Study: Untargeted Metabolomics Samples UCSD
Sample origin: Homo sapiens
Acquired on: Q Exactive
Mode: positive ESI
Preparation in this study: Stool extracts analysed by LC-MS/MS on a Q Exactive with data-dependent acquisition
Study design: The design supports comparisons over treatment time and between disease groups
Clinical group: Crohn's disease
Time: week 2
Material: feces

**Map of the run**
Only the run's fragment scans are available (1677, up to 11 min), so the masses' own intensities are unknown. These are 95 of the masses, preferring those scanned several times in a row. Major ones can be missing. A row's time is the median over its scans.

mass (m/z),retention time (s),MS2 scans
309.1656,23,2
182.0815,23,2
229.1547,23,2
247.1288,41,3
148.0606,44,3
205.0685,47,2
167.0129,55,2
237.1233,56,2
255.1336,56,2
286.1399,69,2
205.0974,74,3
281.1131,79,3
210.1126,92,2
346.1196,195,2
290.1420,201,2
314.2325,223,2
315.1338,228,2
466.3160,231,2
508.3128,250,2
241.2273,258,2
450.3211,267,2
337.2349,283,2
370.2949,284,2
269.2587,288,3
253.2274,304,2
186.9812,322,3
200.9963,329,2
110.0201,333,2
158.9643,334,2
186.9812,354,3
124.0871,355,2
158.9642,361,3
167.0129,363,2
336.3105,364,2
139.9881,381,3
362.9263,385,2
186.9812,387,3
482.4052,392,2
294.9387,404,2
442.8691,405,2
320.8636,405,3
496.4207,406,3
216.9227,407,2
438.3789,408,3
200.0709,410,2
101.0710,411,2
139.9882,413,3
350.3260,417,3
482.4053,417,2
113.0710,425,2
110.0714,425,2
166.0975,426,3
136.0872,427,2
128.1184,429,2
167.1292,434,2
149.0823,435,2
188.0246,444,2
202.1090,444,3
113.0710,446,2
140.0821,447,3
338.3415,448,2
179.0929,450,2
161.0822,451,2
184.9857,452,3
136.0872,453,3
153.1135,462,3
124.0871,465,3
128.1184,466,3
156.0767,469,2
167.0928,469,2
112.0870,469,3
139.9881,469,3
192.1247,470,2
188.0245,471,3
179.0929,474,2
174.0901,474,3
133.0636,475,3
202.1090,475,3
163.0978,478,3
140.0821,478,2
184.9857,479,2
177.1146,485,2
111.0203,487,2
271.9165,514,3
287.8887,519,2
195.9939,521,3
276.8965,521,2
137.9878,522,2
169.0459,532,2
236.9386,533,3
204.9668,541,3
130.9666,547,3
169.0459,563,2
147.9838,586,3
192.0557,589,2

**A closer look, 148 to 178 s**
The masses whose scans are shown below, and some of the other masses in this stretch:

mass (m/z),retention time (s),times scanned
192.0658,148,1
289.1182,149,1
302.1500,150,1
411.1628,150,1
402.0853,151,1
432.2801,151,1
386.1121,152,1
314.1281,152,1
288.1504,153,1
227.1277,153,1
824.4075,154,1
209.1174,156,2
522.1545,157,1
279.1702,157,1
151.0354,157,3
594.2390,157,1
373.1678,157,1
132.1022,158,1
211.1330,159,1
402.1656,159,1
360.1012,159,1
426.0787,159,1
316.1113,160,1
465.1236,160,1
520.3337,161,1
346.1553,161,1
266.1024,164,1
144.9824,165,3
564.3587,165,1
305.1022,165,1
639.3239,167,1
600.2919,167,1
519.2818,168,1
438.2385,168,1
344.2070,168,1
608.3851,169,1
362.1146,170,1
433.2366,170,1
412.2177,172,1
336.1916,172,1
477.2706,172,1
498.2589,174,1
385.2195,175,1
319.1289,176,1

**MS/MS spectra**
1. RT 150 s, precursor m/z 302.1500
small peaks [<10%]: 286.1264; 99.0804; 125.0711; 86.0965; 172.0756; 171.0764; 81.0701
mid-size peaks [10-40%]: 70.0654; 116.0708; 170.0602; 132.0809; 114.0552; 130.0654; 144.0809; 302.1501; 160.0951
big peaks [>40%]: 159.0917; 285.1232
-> C16H19N3O3, [M+H]+: trp-pro or an isomer (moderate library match). NC(Cc1c[nH]c2ccccc12)C(=O)N1CCCC1C(=O)O. Class: Organic acids and derivatives > Carboxylic acids and derivatives.
Peak formulas, by exact mass: 132.0809 C9H10N+ loss of C7H10N2O3; 144.0809 C10H10N+ loss of C6H10N2O3; 159.0917 C10H11N2+ loss of C6H9NO3; 170.0602 C11H8NO+ loss of C5H12N2O2; 285.1232 C16H17N2O3+ loss of NH3; 302.1501 precursor

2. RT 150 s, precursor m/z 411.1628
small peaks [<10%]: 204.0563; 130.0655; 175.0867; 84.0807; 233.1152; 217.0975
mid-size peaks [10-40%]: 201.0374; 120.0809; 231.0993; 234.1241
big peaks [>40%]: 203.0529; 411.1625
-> Neutral losses: C6H12O6 to 231.0993. By mass alone: 130.0655 C9H8N+, 120.0809 C8H10N+.

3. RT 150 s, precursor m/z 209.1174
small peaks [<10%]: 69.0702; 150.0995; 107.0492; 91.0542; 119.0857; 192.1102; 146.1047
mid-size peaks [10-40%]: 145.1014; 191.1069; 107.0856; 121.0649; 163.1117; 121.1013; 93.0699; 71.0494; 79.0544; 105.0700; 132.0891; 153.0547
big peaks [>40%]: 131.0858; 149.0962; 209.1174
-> The ion is C12H17O3+. Confidence 1.00.
Peak formulas, by exact mass: 69.0702 C5H9+ loss of C7H8O3; 71.0494 C4H7O+ loss of C8H10O2; 79.0544 C6H7+ loss of C6H10O3; 91.0542 C7H7+ loss of C5H10O3; 93.0699 C7H9+ loss of C5H8O3; 105.0700 C8H9+ loss of C4H8O3; 107.0492 C7H7O+ loss of C5H10O2; 107.0856 C8H11+ loss of C4H6O3; 119.0857 C9H11+ loss of C3H6O3; 121.0649 C8H9O+ loss of C4H8O2; 121.1013 C9H13+ loss of C3H4O3; 131.0858 C10H11+ loss of C2H6O3; 145.1014 C11H13+ loss of CH2O2 + H2O; 149.0962 C10H13O+ loss of C2H4O2; 153.0547 C8H9O3+ loss of C4H8; 163.1117 C11H15O+ loss of CH2O2; 191.1069 C12H15O2+ loss of H2O; 209.1174 precursor

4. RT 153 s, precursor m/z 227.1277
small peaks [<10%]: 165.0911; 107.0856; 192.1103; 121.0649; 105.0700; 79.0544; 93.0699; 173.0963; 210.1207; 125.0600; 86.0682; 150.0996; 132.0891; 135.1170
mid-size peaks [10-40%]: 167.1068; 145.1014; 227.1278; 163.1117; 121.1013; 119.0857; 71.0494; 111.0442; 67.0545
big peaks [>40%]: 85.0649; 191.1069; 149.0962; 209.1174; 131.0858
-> Level 3: C12H18O4 | [M+H]+ | 12-hydroxyjasmonic acid or isomer | O=C1CCC(CC(=O)O)C1CC=CCCO. Belongs to Lipids and lipid-like molecules / Fatty Acyls.
Peak formulas, by exact mass: 67.0545 C5H7+ loss of C7H12O4; 71.0494 C4H7O+ loss of C8H12O3; 79.0544 C6H7+ loss of C6H12O4; 85.0649 C5H9O+ loss of C7H10O3; 93.0699 C7H9+ loss of C5H10O4; 105.0700 C8H9+ loss of C4H10O4; 111.0442 C6H7O2+ loss of C6H12O2; 119.0857 C9H11+ loss of C3H8O4; 125.0600 C7H9O2+ loss of C5H10O2; 131.0858 C10H11+; 145.1014 C11H13+; 149.0962 C10H13O+ loss of C2H6O3; 163.1117 C11H15O+ loss of CH2O2 + H2O; 165.0911 C10H13O2+ loss of C2H6O2; 167.1068 C10H15O2+ loss of C2H4O2; 173.0963 C12H13O+ loss of 3 H2O; 191.1069 C12H15O2+ loss of 2 H2O; 209.1174 C12H17O3+ loss of H2O; 227.1278 precursor

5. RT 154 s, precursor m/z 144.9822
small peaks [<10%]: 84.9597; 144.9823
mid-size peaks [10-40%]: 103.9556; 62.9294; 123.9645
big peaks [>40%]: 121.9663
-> Reads as inorganic or metal-containing ion. Confidence 0.80.

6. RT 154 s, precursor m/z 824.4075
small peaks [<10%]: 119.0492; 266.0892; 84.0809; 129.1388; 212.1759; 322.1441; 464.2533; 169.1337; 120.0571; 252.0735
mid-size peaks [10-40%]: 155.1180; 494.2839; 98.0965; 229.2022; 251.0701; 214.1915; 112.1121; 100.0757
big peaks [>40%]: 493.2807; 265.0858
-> By mass alone: 169.1337 C9H17N2O+, 155.1180 C8H15N2O+, 129.1388 C7H17N2+, 112.1121 C7H14N+, 100.0757 C5H10NO+, 98.0965 C6H12N+, 84.0809 C5H10N+.

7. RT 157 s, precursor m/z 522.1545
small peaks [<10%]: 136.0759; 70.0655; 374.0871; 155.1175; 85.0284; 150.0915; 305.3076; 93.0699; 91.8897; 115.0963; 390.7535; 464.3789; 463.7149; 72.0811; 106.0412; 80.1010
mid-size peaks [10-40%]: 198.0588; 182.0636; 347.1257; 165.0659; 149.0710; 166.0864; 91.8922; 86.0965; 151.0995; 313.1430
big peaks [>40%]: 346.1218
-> Neutral losses: C6H8O6 to 346.1218. By mass alone: 166.0864 C9H12NO2+, 155.1175 C8H15N2O+, 150.0915 C9H12NO+, 136.0759 C8H10NO+, 93.0699 C7H9+, 86.0965 C5H12N+, 85.0284 C4H5O2+, 72.0811 C4H10N+, 70.0655 C4H8N+.

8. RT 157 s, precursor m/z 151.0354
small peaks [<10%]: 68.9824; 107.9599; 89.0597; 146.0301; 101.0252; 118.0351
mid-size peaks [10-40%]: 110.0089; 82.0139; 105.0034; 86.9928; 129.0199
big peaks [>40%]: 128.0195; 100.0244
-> Reads as magnesium adduct ion (MgC5H7N2O2+). Confidence 0.79.

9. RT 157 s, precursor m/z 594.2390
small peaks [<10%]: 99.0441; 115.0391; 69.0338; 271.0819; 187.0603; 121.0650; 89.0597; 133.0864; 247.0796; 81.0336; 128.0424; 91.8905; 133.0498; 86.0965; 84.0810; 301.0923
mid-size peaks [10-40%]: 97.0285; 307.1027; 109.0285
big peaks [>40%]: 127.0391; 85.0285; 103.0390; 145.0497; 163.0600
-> C25H40NO15+; most likely C25H36O15 as [M+NH4]+. No structure assigned. Confidence 0.97. Class: Saccharolipids.
Peak formulas, by exact mass: 69.0338 C4H5O+; 81.0336 C5H5O+; 85.0285 C4H5O2+; 89.0597 C4H9O2+; 97.0285 C5H5O2+; 99.0441 C5H7O2+; 103.0390 C4H7O3+; 109.0285 C6H5O2+; 115.0391 C5H7O3+; 121.0650 C8H9O+; 127.0391 C6H7O3+; 133.0498 C5H9O4+; 133.0864 C6H13O3+; 145.0497 C6H9O4+; 163.0600 C6H11O5+; 187.0603 C8H11O5+; 271.0819 C12H15O7+; 301.0923 C13H17O8+; 307.1027 C12H19O9+

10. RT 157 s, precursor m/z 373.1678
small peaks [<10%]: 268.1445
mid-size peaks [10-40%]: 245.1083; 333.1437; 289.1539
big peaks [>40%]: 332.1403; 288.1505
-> Ion formula probably C19H22FN4O3+. Confidence 0.73.
Peak formulas, by exact mass: 268.1445 C16H18N3O+ loss of C3H4FNO2; 332.1403 C17H19FN3O3+ loss of C2H3N

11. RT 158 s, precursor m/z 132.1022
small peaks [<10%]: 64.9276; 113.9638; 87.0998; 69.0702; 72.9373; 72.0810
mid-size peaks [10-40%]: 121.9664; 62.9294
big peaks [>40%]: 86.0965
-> C6H14NO2+; most likely C6H13NO2 as [M+H]+. No structure assigned. Confidence 0.98. Class: Carboxylic acids and derivatives.
Peak formulas, by exact mass: 69.0702 C5H9+ loss of CH5NO2; 72.0810 C4H10N+ loss of C2H4O2; 86.0965 C5H12N+ loss of CH2O2
Candidates for C6H13NO2 [M+H]+, with the chance of each: 0.40 Leucine, CC(C)CC(N)C(=O)O; 0.13 Isoleucine, CCC(C)C(N)C(=O)O; 0.47 something else

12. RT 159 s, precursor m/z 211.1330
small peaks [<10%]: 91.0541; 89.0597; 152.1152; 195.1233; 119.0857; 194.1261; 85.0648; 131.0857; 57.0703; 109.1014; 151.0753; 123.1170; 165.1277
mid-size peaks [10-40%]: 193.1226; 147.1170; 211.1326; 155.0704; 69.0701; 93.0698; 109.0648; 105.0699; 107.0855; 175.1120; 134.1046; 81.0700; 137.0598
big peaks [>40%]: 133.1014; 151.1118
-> C12H18O3, seen as [M+H]+. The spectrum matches Jasmonic acid, C(C)C=CCC1C(=O)CCC1CC(=O)O (MSI level 2). Class: Lipids and lipid-like molecules / Fatty Acyls.
Peak formulas, by exact mass: 57.0703 C4H9+ from *C=CCC; 69.0701 C5H9+ from *CC=CCC; 81.0700 C6H9+ loss of C6H10O3; 85.0648 C5H9O+ loss of C7H10O2; 91.0541 C7H7+ loss of C5H12O3; 93.0698 C7H9+ loss of C5H10O3; 105.0699 C8H9+ loss of C4H10O3; 107.0855 C8H11+ loss of C4H8O3; 109.0648 C7H9O+ loss of C5H10O2; 109.1014 C8H13+ loss of C4H6O3; 119.0857 C9H11+ loss of C3H8O3; 123.1170 C9H15+ loss of C3H4O3; 131.0857 C10H11+; 133.1014 C10H13+ loss of C2H6O3; 137.0598 C8H9O2+ loss of C4H10O; 147.1170 C11H15+ loss of CH2O2 + H2O; 151.0753 C9H11O2+ loss of C3H8O; 151.1118 C10H15O+ from *C1CCC(=O)C1CC=CCC; 155.0704 C8H11O3+ from *CC1C(=O)CCC1CC(=O)O; 165.1277 C11H17O+ loss of CH2O2; 175.1120 C12H15O+ loss of 2 H2O; 193.1226 C12H17O2+ loss of H2O; 211.1326 precursor

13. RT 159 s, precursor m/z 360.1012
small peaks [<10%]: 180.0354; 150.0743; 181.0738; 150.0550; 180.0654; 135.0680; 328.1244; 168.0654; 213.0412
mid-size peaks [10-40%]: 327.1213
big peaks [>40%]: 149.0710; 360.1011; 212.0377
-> Formula C17H17N3O4S, ion [M+H]+. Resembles Omeprazole sulfide 5-carboxylic acid (COc1ccc2[nH]c(SCc3ncc(C(=O)O)c(OC)c3C)nc2c1) but not peak for peak; possibly an isomer.
Peak formulas, by exact mass: 149.0710 C8H9N2O+; 150.0550 C8H8NO2+; 180.0654 C9H10NO3+ loss of C8H8N2OS; 212.0377 C9H10NO3S+ loss of C8H8N2O; 327.1213 C17H17N3O4+•; 360.1011 precursor

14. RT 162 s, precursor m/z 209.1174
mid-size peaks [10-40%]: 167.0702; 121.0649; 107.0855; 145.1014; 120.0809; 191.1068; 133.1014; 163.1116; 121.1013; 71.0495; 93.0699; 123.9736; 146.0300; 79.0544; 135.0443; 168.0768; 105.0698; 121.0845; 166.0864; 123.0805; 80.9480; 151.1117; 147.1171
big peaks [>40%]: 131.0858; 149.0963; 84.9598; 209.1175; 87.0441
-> Comes out with scan 4, and the two masses fit one molecule, C12H18O4, as [M+H]+ there and [M+H-H2O]+ here. Going by this scan only: Neutral losses: H2O to 191.1068, C3H6 to 167.0702, C2H4O2 to 149.0963, CH2O2 + H2O to 145.1014. By mass alone: 168.0768 C7H10N3O2+, 166.0864 C9H12NO2+, 163.1116 C11H15O+, 151.1117 C10H15O+, 149.0963 C10H13O+, 147.1171 C11H15+, 145.1014 C11H13+, 133.1014 C10H13+, 131.0858 C10H11+, 123.0805 C8H11O+, 121.1013 C9H13+, 121.0649 C8H9O+, 107.0855 C8H11+, 105.0698 C8H9+, 93.0699 C7H9+, 87.0441 C4H7O2+, 79.0544 C6H7+, 71.0495 C4H7O+.

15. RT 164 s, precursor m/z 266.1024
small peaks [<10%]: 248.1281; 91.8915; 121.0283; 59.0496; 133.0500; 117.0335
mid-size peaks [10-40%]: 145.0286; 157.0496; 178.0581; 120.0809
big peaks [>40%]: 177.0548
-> C13H16NO5+; most likely C13H15NO5 as [M+H]+. No structure assigned. Confidence 0.78.
Peak formulas, by exact mass: 59.0496 C3H7O+; 117.0335 C8H5O+ loss of C5H11NO4; 120.0809 C8H10N+ loss of C5H6O5; 121.0283 C7H5O2+ loss of C6H11NO3; 133.0500 C5H9O4+ loss of C8H7NO; 145.0286 C9H5O2+ loss of C4H11NO3; 157.0496 C7H9O4+ loss of C6H7NO; 177.0548 C10H9O3+ loss of C3H7NO2
Candidates, with the chance of each: 0.05 COc1cc(C=CC(=O)OCCC(N)=O)ccc1O as [M+H]+; 0.04 6-(4-hydroxy-3-methoxyphenyl)-2,4-dioxohex-5-enal, COc1cc(C=CC(=O)CC(=O)C=O)ccc1O as [M+NH4]+; 0.03 COc1cc(C=CC(=O)NCCC(=O)O)ccc1O as [M+H]+ (in silico); 0.88 something else

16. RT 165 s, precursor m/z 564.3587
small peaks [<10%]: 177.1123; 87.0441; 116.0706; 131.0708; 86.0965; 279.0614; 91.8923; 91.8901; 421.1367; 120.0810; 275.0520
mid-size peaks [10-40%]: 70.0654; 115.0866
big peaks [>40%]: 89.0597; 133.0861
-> The ion is C24H54NO13+. Confidence 0.97. Class: Organooxygen compounds.
Peak formulas, by exact mass: 87.0441 C4H7O2+; 89.0597 C4H9O2+; 131.0708 C6H11O3+; 133.0861 C6H13O3+; 177.1123 C8H17O4+

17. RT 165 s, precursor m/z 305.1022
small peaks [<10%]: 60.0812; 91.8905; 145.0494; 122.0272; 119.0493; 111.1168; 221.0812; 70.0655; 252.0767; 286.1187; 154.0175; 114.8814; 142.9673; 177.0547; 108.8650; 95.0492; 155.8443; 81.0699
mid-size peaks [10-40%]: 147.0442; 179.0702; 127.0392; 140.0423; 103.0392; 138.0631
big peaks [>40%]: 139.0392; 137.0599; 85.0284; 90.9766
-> C16H17O6+; most likely C16H16O6 as [M+H]+. No structure assigned. Confidence 0.97.
Peak formulas, by exact mass: 81.0699 C6H9+; 85.0284 C4H5O2+; 95.0492 C6H7O+; 103.0392 C4H7O3+; 119.0493 C8H7O+ loss of C8H10O5; 127.0392 C6H7O3+ loss of C10H10O3; 137.0599 C8H9O2+ loss of C8H8O4; 139.0392 C7H7O3+ loss of C9H10O3; 145.0494 C6H9O4+ loss of C10H8O2; 147.0442 C9H7O2+ loss of C7H10O4; 177.0547 C10H9O3+ loss of C6H8O3; 179.0702 C10H11O3+ loss of C6H6O3; 221.0812 C12H13O4+ loss of C4H4O2
Candidates for C16H16O6 [M+H]+, with the chance of each: 0.09 4'-O-Methylcatechin, COc1ccc(C2Oc3cc(O)cc(O)c3CC2O)cc1O; 0.09 Symplocosidin, COc1cc(C2Oc3cc(O)cc(O)c3CC2O)ccc1O; 0.82 something else

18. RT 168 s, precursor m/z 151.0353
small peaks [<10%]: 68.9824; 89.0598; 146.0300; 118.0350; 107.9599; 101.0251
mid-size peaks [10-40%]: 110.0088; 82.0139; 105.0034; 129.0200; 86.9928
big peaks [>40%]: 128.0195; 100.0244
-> Reads as magnesium adduct ion (MgC5H7N2O2+). Confidence 0.79.

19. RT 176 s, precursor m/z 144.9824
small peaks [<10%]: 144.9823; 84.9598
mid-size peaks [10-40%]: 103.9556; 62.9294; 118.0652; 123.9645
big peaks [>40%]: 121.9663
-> Reads as inorganic or metal-containing ion. Confidence 0.80.

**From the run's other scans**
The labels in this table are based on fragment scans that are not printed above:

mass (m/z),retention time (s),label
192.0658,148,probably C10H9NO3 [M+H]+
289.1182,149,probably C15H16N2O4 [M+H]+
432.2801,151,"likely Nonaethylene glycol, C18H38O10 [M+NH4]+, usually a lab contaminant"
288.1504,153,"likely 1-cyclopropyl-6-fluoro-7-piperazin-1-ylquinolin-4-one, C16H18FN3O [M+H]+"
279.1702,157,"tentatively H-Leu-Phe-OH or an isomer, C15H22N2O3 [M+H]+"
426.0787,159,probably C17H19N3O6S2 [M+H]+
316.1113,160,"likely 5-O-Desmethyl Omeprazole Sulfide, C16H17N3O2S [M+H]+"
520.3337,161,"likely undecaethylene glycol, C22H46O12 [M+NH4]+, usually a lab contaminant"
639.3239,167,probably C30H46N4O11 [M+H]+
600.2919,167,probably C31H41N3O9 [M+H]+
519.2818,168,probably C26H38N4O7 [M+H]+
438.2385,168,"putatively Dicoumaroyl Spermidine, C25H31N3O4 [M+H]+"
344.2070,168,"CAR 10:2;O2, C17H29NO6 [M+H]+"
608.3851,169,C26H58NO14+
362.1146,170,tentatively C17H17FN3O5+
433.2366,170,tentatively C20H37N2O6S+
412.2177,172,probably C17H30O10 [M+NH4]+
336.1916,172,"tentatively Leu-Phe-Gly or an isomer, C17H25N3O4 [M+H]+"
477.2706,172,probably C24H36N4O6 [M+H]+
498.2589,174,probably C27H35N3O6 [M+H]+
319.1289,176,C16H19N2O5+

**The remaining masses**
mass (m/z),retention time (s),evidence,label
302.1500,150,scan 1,"tentatively trp-pro or an isomer, C16H19N3O3 [M+H]+"
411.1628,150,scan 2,unknown
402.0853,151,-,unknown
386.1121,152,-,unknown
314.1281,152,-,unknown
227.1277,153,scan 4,"tentatively 12-hydroxyjasmonic acid or an isomer, C12H18O4 [M+H]+"
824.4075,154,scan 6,unknown
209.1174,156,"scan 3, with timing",probably [M+H-H2O]+ of the molecule that gives 227.1277 (tentatively 12-hydroxyjasmonic acid or an isomer)
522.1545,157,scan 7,unknown
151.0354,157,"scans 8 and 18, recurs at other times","probably a magnesium adduct ion (perhaps background, or a peak's tail)"
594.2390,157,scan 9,probably C25H36O15 [M+NH4]+
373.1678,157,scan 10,tentatively C19H22FN4O3+
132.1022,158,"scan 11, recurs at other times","probably C6H13NO2 [M+H]+ (perhaps background, or a peak's tail)"
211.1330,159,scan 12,"putatively Jasmonic acid, C12H18O3 [M+H]+"
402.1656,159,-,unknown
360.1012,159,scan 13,"tentatively Omeprazole sulfide 5-carboxylic acid or an isomer, C17H17N3O4S [M+H]+"
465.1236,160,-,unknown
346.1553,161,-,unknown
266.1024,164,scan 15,probably C13H15NO5 [M+H]+
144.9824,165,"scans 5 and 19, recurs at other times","probably an inorganic or metal-containing ion (perhaps background, or a peak's tail)"
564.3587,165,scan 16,C24H54NO13+
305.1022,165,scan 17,probably C16H16O6 [M+H]+
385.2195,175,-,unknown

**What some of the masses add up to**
- At 153 s, 2 masses probably come from one molecule, tentatively 12-hydroxyjasmonic acid or an isomer (C12H18O4): 227.1277 [M+H]+ and 209.1174 [M+H-H2O]+.